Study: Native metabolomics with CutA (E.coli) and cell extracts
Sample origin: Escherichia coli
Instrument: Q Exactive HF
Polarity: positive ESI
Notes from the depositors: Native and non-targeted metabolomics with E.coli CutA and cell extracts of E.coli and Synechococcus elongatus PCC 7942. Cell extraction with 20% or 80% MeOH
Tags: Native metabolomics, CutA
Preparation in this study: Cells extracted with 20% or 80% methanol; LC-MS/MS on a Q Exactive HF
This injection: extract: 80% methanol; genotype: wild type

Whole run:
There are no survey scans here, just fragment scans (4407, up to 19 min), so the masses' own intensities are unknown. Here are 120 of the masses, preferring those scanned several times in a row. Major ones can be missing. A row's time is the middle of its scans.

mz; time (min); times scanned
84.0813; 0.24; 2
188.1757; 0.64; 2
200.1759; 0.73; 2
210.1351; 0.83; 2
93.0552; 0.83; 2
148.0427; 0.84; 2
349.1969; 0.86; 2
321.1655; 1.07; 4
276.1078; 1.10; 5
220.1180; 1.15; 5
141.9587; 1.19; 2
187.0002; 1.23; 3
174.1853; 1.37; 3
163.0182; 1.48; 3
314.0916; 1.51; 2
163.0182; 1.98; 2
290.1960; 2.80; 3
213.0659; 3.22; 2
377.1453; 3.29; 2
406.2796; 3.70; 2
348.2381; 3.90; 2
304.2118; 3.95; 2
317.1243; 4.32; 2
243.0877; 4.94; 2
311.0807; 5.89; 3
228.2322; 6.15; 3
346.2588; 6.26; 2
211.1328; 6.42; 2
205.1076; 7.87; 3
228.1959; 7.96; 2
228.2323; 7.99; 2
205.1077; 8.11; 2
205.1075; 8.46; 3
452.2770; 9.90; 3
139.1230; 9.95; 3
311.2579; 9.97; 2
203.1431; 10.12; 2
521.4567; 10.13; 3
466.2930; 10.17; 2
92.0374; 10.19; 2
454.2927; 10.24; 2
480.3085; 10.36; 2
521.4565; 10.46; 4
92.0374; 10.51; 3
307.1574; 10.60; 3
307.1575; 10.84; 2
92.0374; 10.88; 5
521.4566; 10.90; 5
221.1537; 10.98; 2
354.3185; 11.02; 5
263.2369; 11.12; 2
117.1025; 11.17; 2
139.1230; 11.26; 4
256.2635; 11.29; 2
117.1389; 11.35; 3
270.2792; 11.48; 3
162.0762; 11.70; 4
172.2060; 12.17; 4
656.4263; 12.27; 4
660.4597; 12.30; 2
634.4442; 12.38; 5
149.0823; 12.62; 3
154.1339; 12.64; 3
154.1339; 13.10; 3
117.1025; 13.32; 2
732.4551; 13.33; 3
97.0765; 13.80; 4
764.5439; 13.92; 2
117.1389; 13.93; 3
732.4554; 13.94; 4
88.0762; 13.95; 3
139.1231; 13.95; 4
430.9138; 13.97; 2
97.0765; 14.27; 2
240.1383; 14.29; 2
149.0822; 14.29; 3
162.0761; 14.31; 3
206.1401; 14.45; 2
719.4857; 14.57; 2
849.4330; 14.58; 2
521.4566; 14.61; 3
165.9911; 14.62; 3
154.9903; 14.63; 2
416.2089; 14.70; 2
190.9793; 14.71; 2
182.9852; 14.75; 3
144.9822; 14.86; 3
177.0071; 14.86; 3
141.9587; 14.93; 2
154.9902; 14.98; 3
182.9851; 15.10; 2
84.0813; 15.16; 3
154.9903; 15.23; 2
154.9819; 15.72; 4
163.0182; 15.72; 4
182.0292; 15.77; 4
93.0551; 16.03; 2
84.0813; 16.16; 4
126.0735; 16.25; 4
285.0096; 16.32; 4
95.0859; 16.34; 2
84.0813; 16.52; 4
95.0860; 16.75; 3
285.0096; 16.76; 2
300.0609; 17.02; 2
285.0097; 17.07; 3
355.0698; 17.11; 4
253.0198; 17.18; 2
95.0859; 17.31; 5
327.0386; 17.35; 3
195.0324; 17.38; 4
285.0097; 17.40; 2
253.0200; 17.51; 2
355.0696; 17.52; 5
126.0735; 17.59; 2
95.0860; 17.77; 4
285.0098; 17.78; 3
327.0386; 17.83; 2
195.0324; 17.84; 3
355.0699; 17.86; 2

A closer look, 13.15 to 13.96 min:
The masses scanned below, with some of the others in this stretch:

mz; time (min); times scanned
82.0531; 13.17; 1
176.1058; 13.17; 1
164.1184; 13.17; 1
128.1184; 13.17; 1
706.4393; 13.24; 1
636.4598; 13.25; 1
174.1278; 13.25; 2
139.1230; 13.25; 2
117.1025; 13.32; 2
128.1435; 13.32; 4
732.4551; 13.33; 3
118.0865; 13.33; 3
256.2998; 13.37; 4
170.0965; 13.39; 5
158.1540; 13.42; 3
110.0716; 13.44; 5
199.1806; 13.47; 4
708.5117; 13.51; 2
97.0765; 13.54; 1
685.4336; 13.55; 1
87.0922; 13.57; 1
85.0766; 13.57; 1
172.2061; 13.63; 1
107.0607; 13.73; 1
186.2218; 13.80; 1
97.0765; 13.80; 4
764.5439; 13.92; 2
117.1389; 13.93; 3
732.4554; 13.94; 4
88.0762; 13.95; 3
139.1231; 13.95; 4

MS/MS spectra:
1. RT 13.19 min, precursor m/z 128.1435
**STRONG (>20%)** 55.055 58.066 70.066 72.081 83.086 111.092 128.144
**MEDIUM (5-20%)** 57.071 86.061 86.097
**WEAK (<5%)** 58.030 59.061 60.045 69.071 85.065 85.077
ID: Ion C8H18N+, likely [M+H]+ of C8H17N; structure open. Class: Organonitrogen compounds.
Possible structures for C8H17N [M+H]+ (probability):
  N-ethylhex-2-en-1-amine, CCCC=CCNCC: 0.10
  N,N,4-trimethylpent-3-en-1-amine, CC(C)=CCCN(C)C: 0.08
  other: 0.82
Peak assignments:
  55.055 = C4H7+
  57.071 = C4H9+
  58.066 = C3H8N+
  69.071 = C5H9+
  70.066 = C4H8N+
  72.081 = C4H10N+
  83.086 = C6H11+
  86.097 = C5H12N+
  128.144 = C8H18N+ precursor

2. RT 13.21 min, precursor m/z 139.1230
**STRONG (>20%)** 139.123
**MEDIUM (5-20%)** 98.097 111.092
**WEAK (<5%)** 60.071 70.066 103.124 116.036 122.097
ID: Ion formula C8H15N2+; adduct and structure open.
Peak assignments:
  70.066 = C4H8N+
  98.097 = C6H12N+
  111.092 = C6H11N2+
  122.097 = C8H12N+
  139.123 = C8H15N2+ precursor

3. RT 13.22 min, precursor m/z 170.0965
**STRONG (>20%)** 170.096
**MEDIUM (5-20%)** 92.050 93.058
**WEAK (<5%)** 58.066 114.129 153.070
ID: Ion formula C12H12N+; adduct and structure open. Class: Benzene and substituted derivatives.
Peak assignments:
  92.050 = C6H6N+
  93.058 = C6H7N+•
  153.070 = C12H9+
  170.096 = C12H12N+ precursor

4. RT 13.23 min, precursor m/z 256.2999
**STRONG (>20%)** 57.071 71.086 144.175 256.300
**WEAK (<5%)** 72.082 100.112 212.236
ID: Ion formula C17H38N+; adduct and structure open. Class: Organonitrogen compounds.
Peak assignments:
  57.071 = C4H9+
  71.086 = C5H11+
  72.082 = C4H10N+
  100.112 = C6H14N+
  144.175 = C9H22N+
  256.300 = C17H38N+ precursor

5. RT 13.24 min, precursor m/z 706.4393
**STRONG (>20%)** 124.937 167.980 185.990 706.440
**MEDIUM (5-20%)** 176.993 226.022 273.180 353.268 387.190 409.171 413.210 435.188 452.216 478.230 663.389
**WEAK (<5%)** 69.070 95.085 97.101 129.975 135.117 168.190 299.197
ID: By mass alone: 135.117 C10H15+, 97.101 C7H13+, 95.085 C7H11+, 69.070 C5H9+.

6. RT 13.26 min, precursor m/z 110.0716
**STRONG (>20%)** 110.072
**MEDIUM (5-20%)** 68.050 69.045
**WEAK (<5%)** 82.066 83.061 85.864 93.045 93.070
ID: Ion formula C5H8N3+; adduct and structure open.
Peak assignments:
  68.050 = C4H6N+
  69.045 = C3H5N2+
  83.061 = C4H7N2+
  93.045 = C5H5N2+
  110.072 = C5H8N3+ precursor

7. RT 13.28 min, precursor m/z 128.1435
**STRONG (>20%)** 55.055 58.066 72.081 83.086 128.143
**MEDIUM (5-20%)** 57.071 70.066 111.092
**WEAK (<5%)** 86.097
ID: Ion C8H18N+, likely [M+H]+ of C8H17N; structure open. Class: Organonitrogen compounds.
Possible structures for C8H17N [M+H]+ (probability):
  N-ethylhex-2-en-1-amine, CCCC=CCNCC: 0.10
  N,N,4-trimethylpent-3-en-1-amine, CC(C)=CCCN(C)C: 0.08
  other: 0.82
Peak assignments:
  55.055 = C4H7+
  57.071 = C4H9+
  58.066 = C3H8N+
  70.066 = C4H8N+
  72.081 = C4H10N+
  83.086 = C6H11+
  128.143 = C8H18N+ precursor

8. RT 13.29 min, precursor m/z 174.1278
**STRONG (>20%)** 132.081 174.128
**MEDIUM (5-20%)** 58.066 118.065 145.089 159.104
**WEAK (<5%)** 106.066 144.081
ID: [M+H]+ of 2,2,4-Trimethyl-1,2-dihydroquinoline (C12H15N); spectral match. CC1=CC(C)(C)Nc2ccccc21. Belongs to Organoheterocyclic compounds > Quinolines and derivatives.
Peak assignments:
  118.065 = C8H8N+
  132.081 = C9H10N+
  144.081 = C10H10N+
  145.089 = C10H11N+•
  159.104 = C11H13N+•
  174.128 = C12H16N+ precursor

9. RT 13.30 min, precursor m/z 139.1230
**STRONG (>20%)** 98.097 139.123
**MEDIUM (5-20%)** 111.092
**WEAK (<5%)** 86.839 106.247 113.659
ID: Ion formula C8H15N2+; adduct and structure open.
Peak assignments:
  98.097 = C6H12N+
  111.092 = C6H11N2+
  139.123 = C8H15N2+ precursor

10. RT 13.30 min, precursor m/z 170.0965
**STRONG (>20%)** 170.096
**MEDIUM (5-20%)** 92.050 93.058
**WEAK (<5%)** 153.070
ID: Ion formula C12H12N+; adduct and structure open. Class: Benzene and substituted derivatives.
Peak assignments:
  92.050 = C6H6N+
  93.058 = C6H7N+•
  153.070 = C12H9+
  170.096 = C12H12N+ precursor

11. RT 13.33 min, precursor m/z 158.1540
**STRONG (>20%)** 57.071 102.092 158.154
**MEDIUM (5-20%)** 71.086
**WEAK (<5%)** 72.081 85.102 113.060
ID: Ion C9H20NO+, likely [M+H]+ of C9H19NO; structure open.
Peak assignments:
  57.071 = C4H9+
  71.086 = C5H11+
  72.081 = C4H10N+
  85.102 = C6H13+
  102.092 = C5H12NO+
  158.154 = C9H20NO+ precursor

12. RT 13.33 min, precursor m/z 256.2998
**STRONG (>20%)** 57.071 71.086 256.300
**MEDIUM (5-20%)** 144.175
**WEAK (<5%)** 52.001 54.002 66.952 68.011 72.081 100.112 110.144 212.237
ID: Ion formula C17H38N+; adduct and structure open. Class: Organonitrogen compounds.
Peak assignments:
  57.071 = C4H9+
  71.086 = C5H11+
  72.081 = C4H10N+
  100.112 = C6H14N+
  144.175 = C9H22N+
  212.237 = C14H30N+
  256.300 = C17H38N+ precursor

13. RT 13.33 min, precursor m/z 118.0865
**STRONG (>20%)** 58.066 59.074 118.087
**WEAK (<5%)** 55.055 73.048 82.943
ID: Ion formula C5H12NO2+; adduct and structure open.
Peak assignments:
  55.055 = C4H7+
  58.066 = C3H8N+
  118.087 = C5H12NO2+ precursor

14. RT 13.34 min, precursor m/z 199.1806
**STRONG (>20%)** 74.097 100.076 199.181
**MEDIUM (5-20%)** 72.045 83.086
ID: Ion C11H23N2O+, likely [M+H]+ of C11H22N2O; structure open. Class: Organic carbonic acids and derivatives.
Possible structures for C11H22N2O [M+H]+ (probability):
  3-cyclohexyl-1,1-diethylurea, CCN(CC)C(=O)NC1CCCCC1: 0.20
  other: 0.80
Peak assignments:
  72.045 = C3H6NO+
  74.097 = C4H12N+
  83.086 = C6H11+
  100.076 = C5H10NO+
  199.181 = C11H23N2O+ precursor

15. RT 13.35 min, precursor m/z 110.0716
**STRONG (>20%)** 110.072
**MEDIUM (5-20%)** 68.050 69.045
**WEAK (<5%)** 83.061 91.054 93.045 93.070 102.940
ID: Ion formula C5H8N3+; adduct and structure open.
Peak assignments:
  68.050 = C4H6N+
  69.045 = C3H5N2+
  83.061 = C4H7N2+
  93.045 = C5H5N2+
  110.072 = C5H8N3+ precursor

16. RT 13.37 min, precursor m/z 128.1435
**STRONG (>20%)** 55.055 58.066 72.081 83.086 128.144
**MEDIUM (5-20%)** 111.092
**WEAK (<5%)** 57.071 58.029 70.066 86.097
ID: Ion C8H18N+, likely [M+H]+ of C8H17N; structure open. Class: Organonitrogen compounds.
Possible structures for C8H17N [M+H]+ (probability):
  N-ethylhex-2-en-1-amine, CCCC=CCNCC: 0.10
  N,N,4-trimethylpent-3-en-1-amine, CC(C)=CCCN(C)C: 0.08
  other: 0.82
Peak assignments:
  55.055 = C4H7+
  57.071 = C4H9+
  58.066 = C3H8N+
  70.066 = C4H8N+
  72.081 = C4H10N+
  83.086 = C6H11+
  128.144 = C8H18N+ precursor

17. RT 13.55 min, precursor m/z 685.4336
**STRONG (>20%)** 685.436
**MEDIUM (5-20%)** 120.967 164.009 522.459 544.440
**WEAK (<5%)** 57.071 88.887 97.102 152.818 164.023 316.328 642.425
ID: Tentative composition C42H63NaO4P+. Another ion of the same compound would help confirm this.

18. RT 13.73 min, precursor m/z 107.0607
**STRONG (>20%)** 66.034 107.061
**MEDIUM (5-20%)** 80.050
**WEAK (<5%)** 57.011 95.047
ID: Tentative composition C6H7N2+.
Peak assignments:
  66.034 = C4H4N+
  80.050 = C5H6N+
  107.061 = C6H7N2+ precursor

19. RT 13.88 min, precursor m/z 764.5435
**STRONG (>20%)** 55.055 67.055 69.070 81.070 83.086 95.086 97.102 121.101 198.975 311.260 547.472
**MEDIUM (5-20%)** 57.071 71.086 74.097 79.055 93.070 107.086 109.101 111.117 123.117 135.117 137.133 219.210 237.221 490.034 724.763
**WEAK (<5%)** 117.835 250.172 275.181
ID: Tentative composition C40H79NO10P+.
Peak assignments:
  55.055 = C4H7+
  57.071 = C4H9+
  67.055 = C5H7+
  69.070 = C5H9+
  71.086 = C5H11+
  79.055 = C6H7+
  81.070 = C6H9+
  83.086 = C6H11+
  93.070 = C7H9+
  95.086 = C7H11+
  97.102 = C7H13+
  107.086 = C8H11+
  109.101 = C8H13+
  111.117 = C8H15+
  121.101 = C9H13+
  123.117 = C9H15+
  135.117 = C10H15+
  137.133 = C10H17+
  219.210 = C16H27+
  237.221 = C16H29O+
  275.181 = C21H23+
  547.472 = C35H63O4+

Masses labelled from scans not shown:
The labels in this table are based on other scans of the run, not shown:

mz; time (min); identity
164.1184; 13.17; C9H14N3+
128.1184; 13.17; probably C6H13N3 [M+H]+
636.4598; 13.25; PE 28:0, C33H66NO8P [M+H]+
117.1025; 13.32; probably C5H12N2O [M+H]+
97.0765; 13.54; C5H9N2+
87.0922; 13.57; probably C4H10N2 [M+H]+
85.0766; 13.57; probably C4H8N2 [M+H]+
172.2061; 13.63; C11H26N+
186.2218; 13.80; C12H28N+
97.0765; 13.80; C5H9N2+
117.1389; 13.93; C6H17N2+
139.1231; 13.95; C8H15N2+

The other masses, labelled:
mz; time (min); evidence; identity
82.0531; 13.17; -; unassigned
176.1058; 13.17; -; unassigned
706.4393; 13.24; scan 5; unassigned
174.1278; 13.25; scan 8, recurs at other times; putatively 2,2,4-Trimethyl-1,2-dihydroquinoline, C12H15N [M+H]+, usually a lab contaminant (perhaps background, or a peak's tail)
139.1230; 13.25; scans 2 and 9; C8H15N2+
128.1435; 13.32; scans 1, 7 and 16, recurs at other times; probably C8H17N [M+H]+ (perhaps background, or a peak's tail)
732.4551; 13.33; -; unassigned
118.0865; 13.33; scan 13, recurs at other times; C5H12NO2+ (perhaps background, or a peak's tail)
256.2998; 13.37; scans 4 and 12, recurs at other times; C17H38N+ (perhaps background, or a peak's tail)
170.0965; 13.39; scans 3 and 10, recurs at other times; C12H12N+ (perhaps background, or a peak's tail)
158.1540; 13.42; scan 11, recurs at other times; probably C9H19NO [M+H]+ (perhaps background, or a peak's tail)
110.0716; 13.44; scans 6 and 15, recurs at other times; C5H8N3+ (perhaps background, or a peak's tail)
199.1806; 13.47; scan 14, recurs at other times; probably C11H22N2O [M+H]+ (perhaps background, or a peak's tail)
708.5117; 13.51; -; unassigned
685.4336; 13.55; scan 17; tentatively C42H63NaO4P+
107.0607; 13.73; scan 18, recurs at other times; tentatively C6H7N2+ (perhaps background, or a peak's tail)
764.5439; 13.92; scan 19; tentatively C40H79NO10P+
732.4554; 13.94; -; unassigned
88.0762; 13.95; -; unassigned